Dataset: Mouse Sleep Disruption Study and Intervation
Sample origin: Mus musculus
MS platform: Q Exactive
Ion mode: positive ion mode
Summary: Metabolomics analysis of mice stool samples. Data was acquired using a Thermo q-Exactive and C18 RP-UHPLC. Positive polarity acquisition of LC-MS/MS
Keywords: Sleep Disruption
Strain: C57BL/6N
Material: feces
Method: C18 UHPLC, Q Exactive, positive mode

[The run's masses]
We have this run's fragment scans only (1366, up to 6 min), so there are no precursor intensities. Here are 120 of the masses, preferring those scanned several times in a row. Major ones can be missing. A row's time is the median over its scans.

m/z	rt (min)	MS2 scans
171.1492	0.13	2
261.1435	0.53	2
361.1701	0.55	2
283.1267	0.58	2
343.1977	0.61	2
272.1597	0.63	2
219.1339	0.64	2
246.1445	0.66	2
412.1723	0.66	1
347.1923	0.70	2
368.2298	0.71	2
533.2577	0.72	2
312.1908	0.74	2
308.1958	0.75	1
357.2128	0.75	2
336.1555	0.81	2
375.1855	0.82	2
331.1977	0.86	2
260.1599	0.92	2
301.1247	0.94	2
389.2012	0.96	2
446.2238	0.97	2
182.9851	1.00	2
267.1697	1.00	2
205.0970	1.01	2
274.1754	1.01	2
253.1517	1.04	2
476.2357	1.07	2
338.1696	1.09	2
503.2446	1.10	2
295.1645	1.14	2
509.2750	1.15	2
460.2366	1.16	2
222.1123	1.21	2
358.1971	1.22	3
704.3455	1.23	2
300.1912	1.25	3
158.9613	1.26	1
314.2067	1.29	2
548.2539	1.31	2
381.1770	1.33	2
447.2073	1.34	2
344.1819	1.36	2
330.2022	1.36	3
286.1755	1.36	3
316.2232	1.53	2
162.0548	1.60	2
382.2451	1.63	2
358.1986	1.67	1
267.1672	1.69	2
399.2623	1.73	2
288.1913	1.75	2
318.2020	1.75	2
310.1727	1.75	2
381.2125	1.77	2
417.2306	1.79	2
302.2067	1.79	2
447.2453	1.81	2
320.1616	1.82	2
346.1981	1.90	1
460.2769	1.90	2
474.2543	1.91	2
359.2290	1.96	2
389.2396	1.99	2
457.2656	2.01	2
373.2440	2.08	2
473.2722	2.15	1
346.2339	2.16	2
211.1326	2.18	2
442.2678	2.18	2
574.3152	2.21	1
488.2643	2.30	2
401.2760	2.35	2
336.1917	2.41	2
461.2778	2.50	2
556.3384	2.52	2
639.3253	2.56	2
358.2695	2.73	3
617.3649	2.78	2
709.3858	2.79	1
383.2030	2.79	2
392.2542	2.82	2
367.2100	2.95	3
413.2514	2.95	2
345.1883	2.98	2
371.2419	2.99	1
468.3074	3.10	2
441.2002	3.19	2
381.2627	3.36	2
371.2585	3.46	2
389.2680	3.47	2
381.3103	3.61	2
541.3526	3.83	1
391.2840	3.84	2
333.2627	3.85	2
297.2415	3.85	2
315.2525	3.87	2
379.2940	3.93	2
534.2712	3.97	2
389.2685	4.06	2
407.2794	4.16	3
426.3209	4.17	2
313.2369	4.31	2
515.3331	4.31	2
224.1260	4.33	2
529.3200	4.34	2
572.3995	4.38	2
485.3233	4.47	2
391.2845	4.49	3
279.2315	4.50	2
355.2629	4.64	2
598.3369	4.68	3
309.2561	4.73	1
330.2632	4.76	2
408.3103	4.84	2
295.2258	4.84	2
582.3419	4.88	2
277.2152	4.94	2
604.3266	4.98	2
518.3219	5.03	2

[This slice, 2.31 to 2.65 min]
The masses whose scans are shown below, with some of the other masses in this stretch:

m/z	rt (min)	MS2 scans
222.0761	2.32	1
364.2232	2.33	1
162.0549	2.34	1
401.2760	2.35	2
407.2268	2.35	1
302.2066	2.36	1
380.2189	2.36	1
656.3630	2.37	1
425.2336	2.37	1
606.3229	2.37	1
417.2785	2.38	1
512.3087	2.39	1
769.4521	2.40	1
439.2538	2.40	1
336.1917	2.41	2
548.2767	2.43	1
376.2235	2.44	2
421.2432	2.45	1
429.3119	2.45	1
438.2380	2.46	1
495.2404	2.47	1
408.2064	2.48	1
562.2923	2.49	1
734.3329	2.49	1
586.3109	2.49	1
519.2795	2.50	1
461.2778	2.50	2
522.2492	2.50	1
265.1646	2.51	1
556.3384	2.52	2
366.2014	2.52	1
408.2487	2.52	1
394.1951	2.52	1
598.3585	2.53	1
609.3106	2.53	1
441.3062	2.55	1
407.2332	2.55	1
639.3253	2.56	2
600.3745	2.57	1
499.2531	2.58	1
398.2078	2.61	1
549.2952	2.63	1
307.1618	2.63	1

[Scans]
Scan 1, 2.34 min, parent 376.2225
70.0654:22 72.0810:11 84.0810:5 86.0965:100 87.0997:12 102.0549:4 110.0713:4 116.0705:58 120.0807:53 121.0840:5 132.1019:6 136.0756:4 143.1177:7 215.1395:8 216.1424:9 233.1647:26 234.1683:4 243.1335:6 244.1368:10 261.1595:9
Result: Tentatively Leu-Phe-Pro, CC(C)CC(N)C(=O)NC(Cc1ccccc1)C(=O)N1CCCC1C(=O)O or a related isomer (C20H29N3O4, [M+H]+).
Chance of each structure for C20H29N3O4 [M+H]+: Leu-Phe-Pro, CC(C)CC(N)C(=O)NC(Cc1ccccc1)C(=O)N1CCCC1C(=O)O (0.25) | Ile-Phe-Pro, CCC(C)C(N)C(=O)NC(Cc1ccccc1)C(=O)N1CCCC1C(=O)O (0.09) | Phe-Leu-Pro, CC(C)CC(NC(=O)C(N)Cc1ccccc1)C(=O)N1CCCC1C(=O)O (0.04) | Phe-Ile-Pro, CCC(C)C(NC(=O)C(N)Cc1ccccc1)C(=O)N1CCCC1C(=O)O (0.04) | other (0.58)
Annotated peaks: 70.0654 C4H8N+ | 72.0810 C4H10N+ | 84.0810 C5H10N+ | 86.0965 C5H12N+ | 102.0549 C4H8NO2+ | 110.0713 C5H8N3+ | 116.0705 C5H10NO2+ | 132.1019 C6H14NO2+ | 136.0756 C8H10NO+ | 143.1177 C7H15N2O+ | 215.1395 C10H19N2O3+ | 233.1647 C14H21N2O+ | 243.1335 C11H19N2O4+ | 261.1595 C15H21N2O2+

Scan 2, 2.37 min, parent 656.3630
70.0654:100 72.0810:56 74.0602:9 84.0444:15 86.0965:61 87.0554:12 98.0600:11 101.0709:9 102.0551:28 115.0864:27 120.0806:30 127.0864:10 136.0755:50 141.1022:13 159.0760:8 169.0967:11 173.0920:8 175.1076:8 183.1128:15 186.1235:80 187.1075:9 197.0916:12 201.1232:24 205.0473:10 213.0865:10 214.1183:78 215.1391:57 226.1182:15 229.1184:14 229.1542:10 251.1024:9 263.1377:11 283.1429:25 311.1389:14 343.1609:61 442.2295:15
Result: Small ions: 173.0920 C7H13N2O3+, 159.0760 C6H11N2O3+, 141.1022 C7H13N2O+, 115.0864 C5H11N2O+, 102.0551 C4H8NO2+, 101.0709 C4H9N2O+, 98.0600 C5H8NO+, 87.0554 C3H7N2O+, 86.0965 C5H12N+, 84.0444 C4H6NO+, 74.0602 C3H8NO+, 72.0810 C4H10N+, 70.0654 C4H8N+.

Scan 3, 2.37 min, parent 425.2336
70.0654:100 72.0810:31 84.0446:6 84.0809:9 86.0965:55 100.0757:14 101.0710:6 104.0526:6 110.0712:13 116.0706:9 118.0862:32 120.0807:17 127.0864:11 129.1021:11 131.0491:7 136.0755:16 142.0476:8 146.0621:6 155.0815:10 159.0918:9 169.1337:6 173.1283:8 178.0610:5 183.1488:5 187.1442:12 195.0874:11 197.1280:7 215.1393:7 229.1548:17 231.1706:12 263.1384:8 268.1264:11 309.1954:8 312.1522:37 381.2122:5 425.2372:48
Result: Best ion formula, uncertain: C18H34N4NaO6+. This ion alone may not settle the call.
Annotated peaks: 70.0654 C4H8N+ | 72.0810 C4H10N+ | 84.0446 C4H6NO+ | 84.0809 C5H10N+ | 86.0965 C5H12N+ | 100.0757 C5H10NO+ | 101.0710 C4H9N2O+ | 110.0712 C5H8N3+ | 116.0706 C5H10NO2+ | 118.0862 C5H12NO2+ | 127.0864 C6H11N2O+ | 129.1021 C6H13N2O+ | 131.0491 C9H7O+ | 136.0755 C8H10NO+ | 142.0476 C4H9NNaO3+ | 155.0815 C7H11N2O2+ | 159.0918 C10H11N2+ | 169.1337 C9H17N2O+ | 173.1283 C8H17N2O2+ | 178.0610 C8H8N3O2+ | 183.1488 C10H19N2O+ | 187.1442 C9H19N2O2+ | 195.0874 C8H11N4O2+ | 197.1280 C10H17N2O2+ | 268.1264 C10H19N3NaO4+ | 312.1522 C12H23N3NaO5+ | 425.2372 C18H34N4NaO6+ precursor

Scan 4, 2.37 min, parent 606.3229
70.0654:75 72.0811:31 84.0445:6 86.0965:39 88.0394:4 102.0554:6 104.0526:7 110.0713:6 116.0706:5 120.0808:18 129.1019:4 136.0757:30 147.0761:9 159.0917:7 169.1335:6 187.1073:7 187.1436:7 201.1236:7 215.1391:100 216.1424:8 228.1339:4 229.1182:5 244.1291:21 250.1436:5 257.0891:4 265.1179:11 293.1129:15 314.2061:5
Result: Tentative formulas, best first: C27H48N3O12+, score 0.10. Small ions: 159.0917 C10H11N2+, 147.0761 C5H11N2O3+, 136.0757 C8H10NO+, 116.0706 C5H10NO2+, 102.0554 C4H8NO2+, 86.0965 C5H12N+, 84.0445 C4H6NO+, 72.0811 C4H10N+, 70.0654 C4H8N+.

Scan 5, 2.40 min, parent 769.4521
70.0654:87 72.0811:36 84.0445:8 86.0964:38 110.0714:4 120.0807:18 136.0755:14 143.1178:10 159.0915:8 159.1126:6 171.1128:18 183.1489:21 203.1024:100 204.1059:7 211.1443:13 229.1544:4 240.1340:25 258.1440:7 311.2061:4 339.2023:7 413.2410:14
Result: Small ions: 159.0915 C10H11N2+, 86.0964 C5H12N+, 84.0445 C4H6NO+, 72.0811 C4H10N+, 70.0654 C4H8N+.

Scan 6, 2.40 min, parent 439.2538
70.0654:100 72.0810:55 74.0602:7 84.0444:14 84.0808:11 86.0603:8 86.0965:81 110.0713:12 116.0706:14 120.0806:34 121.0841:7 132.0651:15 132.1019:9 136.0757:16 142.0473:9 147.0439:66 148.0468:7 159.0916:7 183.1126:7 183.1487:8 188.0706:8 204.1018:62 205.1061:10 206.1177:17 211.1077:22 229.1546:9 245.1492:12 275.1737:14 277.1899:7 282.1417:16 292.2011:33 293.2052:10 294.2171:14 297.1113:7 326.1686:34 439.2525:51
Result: Best ion formula, uncertain: C21H35N4O6+. This ion alone may not settle the call.
Annotated peaks: 70.0654 C4H8N+ | 72.0810 C4H10N+ | 74.0602 C3H8NO+ | 84.0444 C4H6NO+ | 84.0808 C5H10N+ | 86.0603 C4H8NO+ | 86.0965 C5H12N+ | 110.0713 C5H8N3+ | 116.0706 C5H10NO2+ | 132.0651 C5H10NO3+ | 132.1019 C6H14NO2+ | 136.0757 C8H10NO+ | 147.0439 C9H7O2+ | 159.0916 C10H11N2+ | 183.1126 C9H15N2O2+ | 183.1487 C10H19N2O+ | 188.0706 C11H10NO2+ | 204.1018 C12H14NO2+ | 206.1177 C12H16NO2+ | 211.1077 C10H15N2O3+ | 229.1546 C11H21N2O3+ | 245.1492 C11H21N2O4+ | 275.1737 C16H23N2O2+ | 277.1899 C16H25N2O2+ | 292.2011 C16H26N3O2+ | 294.2171 C16H28N3O2+ | 439.2525 C21H35N4O6+ precursor

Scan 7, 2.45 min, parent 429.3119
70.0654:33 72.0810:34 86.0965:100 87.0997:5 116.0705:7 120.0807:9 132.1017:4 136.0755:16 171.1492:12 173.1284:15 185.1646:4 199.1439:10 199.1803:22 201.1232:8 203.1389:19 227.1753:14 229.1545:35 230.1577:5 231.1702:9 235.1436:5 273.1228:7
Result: Tentative formulas, best first: C26H41N2O3+, score 0.24. Small ions: 116.0705 C5H10NO2+, 86.0965 C5H12N+, 72.0810 C4H10N+, 70.0654 C4H8N+.

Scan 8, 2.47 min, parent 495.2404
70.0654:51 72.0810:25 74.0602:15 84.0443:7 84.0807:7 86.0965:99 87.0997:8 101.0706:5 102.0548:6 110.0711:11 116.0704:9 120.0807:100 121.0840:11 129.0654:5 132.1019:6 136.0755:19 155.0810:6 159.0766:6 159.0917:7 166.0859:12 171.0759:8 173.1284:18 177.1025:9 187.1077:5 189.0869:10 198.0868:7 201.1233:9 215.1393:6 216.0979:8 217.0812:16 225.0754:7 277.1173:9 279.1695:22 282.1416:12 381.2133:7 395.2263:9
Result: Best ion formula, uncertain: C23H35N4O8+.
Annotated peaks: 70.0654 C4H8N+ | 72.0810 C4H10N+ | 74.0602 C3H8NO+ | 84.0443 C4H6NO+ | 84.0807 C5H10N+ | 86.0965 C5H12N+ | 101.0706 C4H9N2O+ | 102.0548 C4H8NO2+ | 110.0711 C5H8N3+ | 116.0704 C5H10NO2+ | 129.0654 C5H9N2O2+ | 132.1019 C6H14NO2+ | 136.0755 C8H10NO+ | 155.0810 C7H11N2O2+ | 159.0766 C6H11N2O3+ | 159.0917 C10H11N2+ | 166.0859 C9H12NO2+ | 171.0759 C7H11N2O3+ | 173.1284 C8H17N2O2+ | 177.1025 C10H13N2O+ | 187.1077 C8H15N2O3+ | 189.0869 C7H13N2O4+ | 198.0868 C8H12N3O3+ | 201.1233 C9H17N2O3+ | 215.1393 C10H19N2O3+ | 216.0979 C8H14N3O4+ | 217.0812 C8H13N2O5+ | 225.0754 C11H13O5+ | 277.1173 C14H17N2O4+ | 279.1695 C15H23N2O3+ | 381.2133 C18H29N4O5+

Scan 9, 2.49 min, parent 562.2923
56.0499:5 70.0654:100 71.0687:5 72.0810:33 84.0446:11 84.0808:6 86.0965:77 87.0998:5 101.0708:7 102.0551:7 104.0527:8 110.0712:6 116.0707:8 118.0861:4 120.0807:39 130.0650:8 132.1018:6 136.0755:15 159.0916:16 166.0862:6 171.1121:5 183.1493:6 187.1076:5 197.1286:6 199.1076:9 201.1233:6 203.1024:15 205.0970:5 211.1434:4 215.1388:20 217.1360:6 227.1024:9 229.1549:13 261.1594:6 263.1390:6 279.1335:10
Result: Small ions: 159.0916 C10H11N2+, 130.0650 C9H8N+, 116.0707 C5H10NO2+, 102.0551 C4H8NO2+, 101.0708 C4H9N2O+, 86.0965 C5H12N+, 84.0808 C5H10N+, 84.0446 C4H6NO+, 72.0810 C4H10N+, 70.0654 C4H8N+, 56.0499 C3H6N+.

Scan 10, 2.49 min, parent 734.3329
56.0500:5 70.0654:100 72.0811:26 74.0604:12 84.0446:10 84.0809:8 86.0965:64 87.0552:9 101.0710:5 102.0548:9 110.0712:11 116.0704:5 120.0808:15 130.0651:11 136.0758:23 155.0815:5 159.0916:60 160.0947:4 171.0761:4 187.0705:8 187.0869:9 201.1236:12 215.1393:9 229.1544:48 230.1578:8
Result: Small ions: 159.0916 C10H11N2+, 136.0758 C8H10NO+, 130.0651 C9H8N+, 102.0548 C4H8NO2+, 87.0552 C3H7N2O+, 86.0965 C5H12N+, 84.0809 C5H10N+, 84.0446 C4H6NO+, 74.0604 C3H8NO+, 72.0811 C4H10N+, 70.0654 C4H8N+.

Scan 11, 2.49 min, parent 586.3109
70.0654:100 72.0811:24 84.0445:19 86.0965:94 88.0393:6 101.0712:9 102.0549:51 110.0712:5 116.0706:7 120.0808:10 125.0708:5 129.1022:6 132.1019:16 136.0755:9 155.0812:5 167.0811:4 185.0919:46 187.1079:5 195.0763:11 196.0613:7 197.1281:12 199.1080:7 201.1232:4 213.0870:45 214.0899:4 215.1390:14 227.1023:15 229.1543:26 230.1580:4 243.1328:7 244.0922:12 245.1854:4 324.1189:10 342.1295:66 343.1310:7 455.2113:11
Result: Tentatively CCC(C)C(NC(=O)C(CC(=O)O)NC(=O)C(NC(=O)C1CCCN1C(=O)C(N)CCC(=O)O)C(C)CC)C(=O)O or a related isomer (C26H43N5O10, [M+H]+).
Annotated peaks: 70.0654 C4H8N+ | 72.0811 C4H10N+ | 84.0445 C4H6NO+ | 86.0965 C5H12N+ | 88.0393 C3H6NO2+ | 101.0712 C4H9N2O+ | 102.0549 C4H8NO2+ | 110.0712 C5H8N3+ | 116.0706 C5H10NO2+ | 125.0708 C6H9N2O+ | 129.1022 C6H13N2O+ | 132.1019 C6H14NO2+ | 136.0755 C8H10NO+ | 155.0812 C7H11N2O2+ | 167.0811 C8H11N2O2+ | 185.0919 C8H13N2O3+ | 187.1079 C8H15N2O3+ | 195.0763 C9H11N2O3+ | 197.1281 C10H17N2O2+ | 199.1080 C9H15N2O3+ | 201.1232 C9H17N2O3+ | 213.0870 C9H13N2O4+ | 215.1390 C10H19N2O3+ | 227.1023 C10H15N2O4+ | 229.1543 C11H21N2O3+ | 243.1328 C11H19N2O4+ | 244.0922 C9H14N3O5+ | 245.1854 C12H25N2O3+ | 324.1189 C14H18N3O6+ | 342.1295 C14H20N3O7+ | 455.2113 C20H31N4O8+

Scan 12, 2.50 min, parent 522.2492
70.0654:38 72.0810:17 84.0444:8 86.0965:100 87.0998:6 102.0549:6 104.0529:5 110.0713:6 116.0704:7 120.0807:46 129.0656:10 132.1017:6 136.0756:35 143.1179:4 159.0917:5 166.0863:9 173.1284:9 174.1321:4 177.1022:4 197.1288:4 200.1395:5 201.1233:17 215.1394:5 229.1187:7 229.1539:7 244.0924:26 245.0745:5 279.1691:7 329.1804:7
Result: Small ions: 129.0656 C5H9N2O2+, 116.0704 C5H10NO2+, 102.0549 C4H8NO2+, 86.0965 C5H12N+, 84.0444 C4H6NO+, 72.0810 C4H10N+, 70.0654 C4H8N+.

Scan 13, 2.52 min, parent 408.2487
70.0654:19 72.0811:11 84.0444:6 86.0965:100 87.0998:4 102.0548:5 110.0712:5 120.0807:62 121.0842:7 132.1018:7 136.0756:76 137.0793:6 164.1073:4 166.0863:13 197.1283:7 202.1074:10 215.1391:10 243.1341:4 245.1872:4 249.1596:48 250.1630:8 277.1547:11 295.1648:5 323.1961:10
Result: Tentatively Tyr-Leu-Ile, CCC(C)C(NC(=O)C(CC(C)C)NC(=O)C(N)Cc1ccc(O)cc1)C(=O)O or a related isomer (C21H33N3O5, [M+H]+).
Annotated peaks: 70.0654 C4H8N+ | 72.0811 C4H10N+ | 84.0444 C4H6NO+ | 86.0965 C5H12N+ | 102.0548 C4H8NO2+ | 110.0712 C5H8N3+ | 132.1018 C6H14NO2+ | 136.0756 C8H10NO+ | 164.1073 C10H14NO+ | 166.0863 C9H12NO2+ | 197.1283 C10H17N2O2+ | 202.1074 C9H16NO4+ | 215.1391 C10H19N2O3+ | 243.1341 C11H19N2O4+ | 245.1872 C12H25N2O3+ | 249.1596 C14H21N2O2+ | 277.1547 C15H21N2O3+ | 295.1648 C15H23N2O4+ | 323.1961 C17H27N2O4+

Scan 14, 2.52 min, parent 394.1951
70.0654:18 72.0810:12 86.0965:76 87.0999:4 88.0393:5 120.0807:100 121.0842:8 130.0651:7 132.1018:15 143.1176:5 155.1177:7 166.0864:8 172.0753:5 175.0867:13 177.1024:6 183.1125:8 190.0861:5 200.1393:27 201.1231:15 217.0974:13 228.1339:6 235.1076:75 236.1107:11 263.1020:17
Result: Ion C19H28N3O6+, likely [M+H]+ of C19H27N3O6; structure open. Likely class: Polypeptides.
Chance of each structure for C19H27N3O6 [M+H]+: Asp-Phe-Ile, CCC(C)C(NC(=O)C(Cc1ccccc1)NC(=O)C(N)CC(=O)O)C(=O)O (0.17) | Asp-Ile-Phe, CCC(C)C(NC(=O)C(N)CC(=O)O)C(=O)NC(Cc1ccccc1)C(=O)O (0.04) | other (0.79)
Annotated peaks: 70.0654 C4H8N+ | 72.0810 C4H10N+ | 86.0965 C5H12N+ | 88.0393 C3H6NO2+ | 130.0651 C9H8N+ | 132.1018 C6H14NO2+ | 143.1176 C7H15N2O+ | 155.1177 C8H15N2O+ | 166.0864 C9H12NO2+ | 172.0753 C11H10NO+ | 175.0867 C10H11N2O+ | 177.1024 C10H13N2O+ | 183.1125 C9H15N2O2+ | 190.0861 C11H12NO2+ | 200.1393 C9H18N3O2+ | 201.1231 C9H17N2O3+ | 217.0974 C12H13N2O2+ | 228.1339 C10H18N3O3+ | 235.1076 C12H15N2O3+ | 263.1020 C13H15N2O4+

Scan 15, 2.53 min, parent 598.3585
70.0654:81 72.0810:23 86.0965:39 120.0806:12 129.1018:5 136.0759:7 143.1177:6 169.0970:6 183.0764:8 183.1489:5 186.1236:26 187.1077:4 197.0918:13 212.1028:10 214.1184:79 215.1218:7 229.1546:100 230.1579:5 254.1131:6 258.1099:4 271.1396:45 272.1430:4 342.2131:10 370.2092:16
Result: Best ion formula, uncertain: C27H48N7O8+. A better scan would help confirm this.
Annotated peaks: 70.0654 C4H8N+ | 72.0810 C4H10N+ | 86.0965 C5H12N+ | 129.1018 C6H13N2O+ | 136.0759 C8H10NO+ | 143.1177 C7H15N2O+ | 169.0970 C8H13N2O2+ | 183.0764 C8H11N2O3+ | 183.1489 C10H19N2O+ | 186.1236 C8H16N3O2+ | 187.1077 C8H15N2O3+ | 197.0918 C9H13N2O3+ | 212.1028 C9H14N3O3+ | 214.1184 C9H16N3O3+ | 229.1546 C11H21N2O3+ | 254.1131 C11H16N3O4+ | 258.1099 C11H12N7O+ | 370.2092 C16H28N5O5+

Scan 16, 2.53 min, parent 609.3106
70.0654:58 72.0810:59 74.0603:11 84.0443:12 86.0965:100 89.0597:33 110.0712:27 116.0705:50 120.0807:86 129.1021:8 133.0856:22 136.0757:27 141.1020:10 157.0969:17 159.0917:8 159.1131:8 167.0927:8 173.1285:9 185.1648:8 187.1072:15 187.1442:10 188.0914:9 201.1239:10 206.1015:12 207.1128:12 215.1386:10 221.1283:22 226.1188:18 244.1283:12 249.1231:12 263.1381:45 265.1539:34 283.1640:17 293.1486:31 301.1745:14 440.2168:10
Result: Ion C29H45N4O10+, likely [M+H]+ of C29H44N4O10; structure open. A better scan would help confirm this.
Annotated peaks: 70.0654 C4H8N+ | 72.0810 C4H10N+ | 74.0603 C3H8NO+ | 84.0443 C4H6NO+ | 86.0965 C5H12N+ | 89.0597 C4H9O2+ | 110.0712 C5H8N3+ | 116.0705 C5H10NO2+ | 129.1021 C6H13N2O+ | 133.0856 C6H13O3+ | 136.0757 C8H10NO+ | 141.1020 C7H13N2O+ | 157.0969 C7H13N2O2+ | 159.0917 C10H11N2+ | 159.1131 C7H15N2O2+ | 167.0927 C7H11N4O+ | 173.1285 C8H17N2O2+ | 185.1648 C10H21N2O+ | 187.1072 C8H15N2O3+ | 187.1442 C9H19N2O2+ | 188.0914 C8H14NO4+ | 201.1239 C9H17N2O3+ | 206.1015 C8H16NO5+ | 207.1128 C11H15N2O2+ | 215.1386 C10H19N2O3+ | 221.1283 C12H17N2O2+ | 226.1188 C10H16N3O3+ | 244.1283 C10H18N3O4+ | 249.1231 C13H17N2O3+ | 263.1381 C14H19N2O3+ | 265.1539 C14H21N2O3+ | 283.1640 C14H23N2O4+ | 293.1486 C15H21N2O4+ | 301.1745 C14H25N2O5+

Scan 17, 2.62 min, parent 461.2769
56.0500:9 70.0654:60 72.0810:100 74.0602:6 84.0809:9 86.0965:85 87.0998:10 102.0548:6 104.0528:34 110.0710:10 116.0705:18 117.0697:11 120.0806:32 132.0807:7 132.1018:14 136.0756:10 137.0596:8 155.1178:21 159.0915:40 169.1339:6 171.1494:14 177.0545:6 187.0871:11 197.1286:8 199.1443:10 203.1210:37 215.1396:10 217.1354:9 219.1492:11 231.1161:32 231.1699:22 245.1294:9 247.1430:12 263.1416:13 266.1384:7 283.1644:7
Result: Ion C21H41N4O5S+, likely [M+H]+ of C21H40N4O5S; structure open. A better scan would help confirm this.
Annotated peaks: 56.0500 C3H6N+ | 70.0654 C4H8N+ | 72.0810 C4H10N+ | 74.0602 C3H8NO+ | 84.0809 C5H10N+ | 86.0965 C5H12N+ | 102.0548 C4H8NO2+ | 104.0528 C4H10NS+ | 110.0710 C5H8N3+ | 116.0705 C5H10NO2+ | 117.0697 C9H9+ | 132.0807 C9H10N+ | 132.1018 C6H14NO2+ | 136.0756 C8H10NO+ | 137.0596 C8H9O2+ | 155.1178 C8H15N2O+ | 159.0915 C10H11N2+ | 169.1339 C9H17N2O+ | 171.1494 C9H19N2O+ | 177.0545 C10H9O3+ | 187.0871 C11H11N2O+ | 197.1286 C10H17N2O2+ | 199.1443 C10H19N2O2+ | 203.1210 C9H19N2OS+ | 215.1396 C10H19N2O3+ | 219.1492 C13H19N2O+ | 231.1699 C11H23N2O3+ | 245.1294 C14H17N2O2+ | 247.1430 C14H19N2O2+ | 263.1416 C11H23N2O3S+ | 266.1384 C14H20NO4+ | 283.1644 C14H23N2O4+

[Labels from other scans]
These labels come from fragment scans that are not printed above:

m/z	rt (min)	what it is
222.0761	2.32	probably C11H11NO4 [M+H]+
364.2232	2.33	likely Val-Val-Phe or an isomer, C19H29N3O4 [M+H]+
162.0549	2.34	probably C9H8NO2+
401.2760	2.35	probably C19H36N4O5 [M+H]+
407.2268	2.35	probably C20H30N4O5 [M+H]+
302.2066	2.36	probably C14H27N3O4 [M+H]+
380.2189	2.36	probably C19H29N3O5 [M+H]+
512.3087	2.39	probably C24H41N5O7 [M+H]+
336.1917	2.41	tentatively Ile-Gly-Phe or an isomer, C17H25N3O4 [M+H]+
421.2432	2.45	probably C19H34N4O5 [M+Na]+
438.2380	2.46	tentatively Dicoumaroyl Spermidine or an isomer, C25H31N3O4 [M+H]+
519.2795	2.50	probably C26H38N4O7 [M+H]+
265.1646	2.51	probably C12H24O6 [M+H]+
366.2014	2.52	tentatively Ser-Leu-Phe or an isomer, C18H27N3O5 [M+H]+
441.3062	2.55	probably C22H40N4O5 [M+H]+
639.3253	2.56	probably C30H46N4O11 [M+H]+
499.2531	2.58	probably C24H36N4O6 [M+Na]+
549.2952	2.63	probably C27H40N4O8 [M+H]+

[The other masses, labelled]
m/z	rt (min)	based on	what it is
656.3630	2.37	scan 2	not assigned
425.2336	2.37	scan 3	tentatively C18H34N4NaO6+
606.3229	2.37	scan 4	not assigned
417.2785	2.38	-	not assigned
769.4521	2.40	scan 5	not assigned
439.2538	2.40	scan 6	tentatively C21H35N4O6+
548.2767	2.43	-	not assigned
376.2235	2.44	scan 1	tentatively Leu-Phe-Pro or an isomer, C20H29N3O4 [M+H]+
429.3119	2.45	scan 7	not assigned
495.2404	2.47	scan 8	tentatively C23H35N4O8+
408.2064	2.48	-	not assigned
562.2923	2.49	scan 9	not assigned
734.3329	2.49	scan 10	not assigned
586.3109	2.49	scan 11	tentatively CCC(C)C(NC(=O)C(CC(=O)O)NC(=O)C(NC(=O)C1CCCN1C(=O)C(N)CCC(=O)O)C(C)CC)C(=O)O or an isomer, C26H43N5O10 [M+H]+
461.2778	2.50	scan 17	probably C21H40N4O5S [M+H]+
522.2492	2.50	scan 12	not assigned
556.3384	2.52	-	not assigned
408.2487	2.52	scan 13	tentatively Tyr-Leu-Ile or an isomer, C21H33N3O5 [M+H]+
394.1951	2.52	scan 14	probably C19H27N3O6 [M+H]+
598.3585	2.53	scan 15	tentatively C27H48N7O8+
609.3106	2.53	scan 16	probably C29H44N4O10 [M+H]+
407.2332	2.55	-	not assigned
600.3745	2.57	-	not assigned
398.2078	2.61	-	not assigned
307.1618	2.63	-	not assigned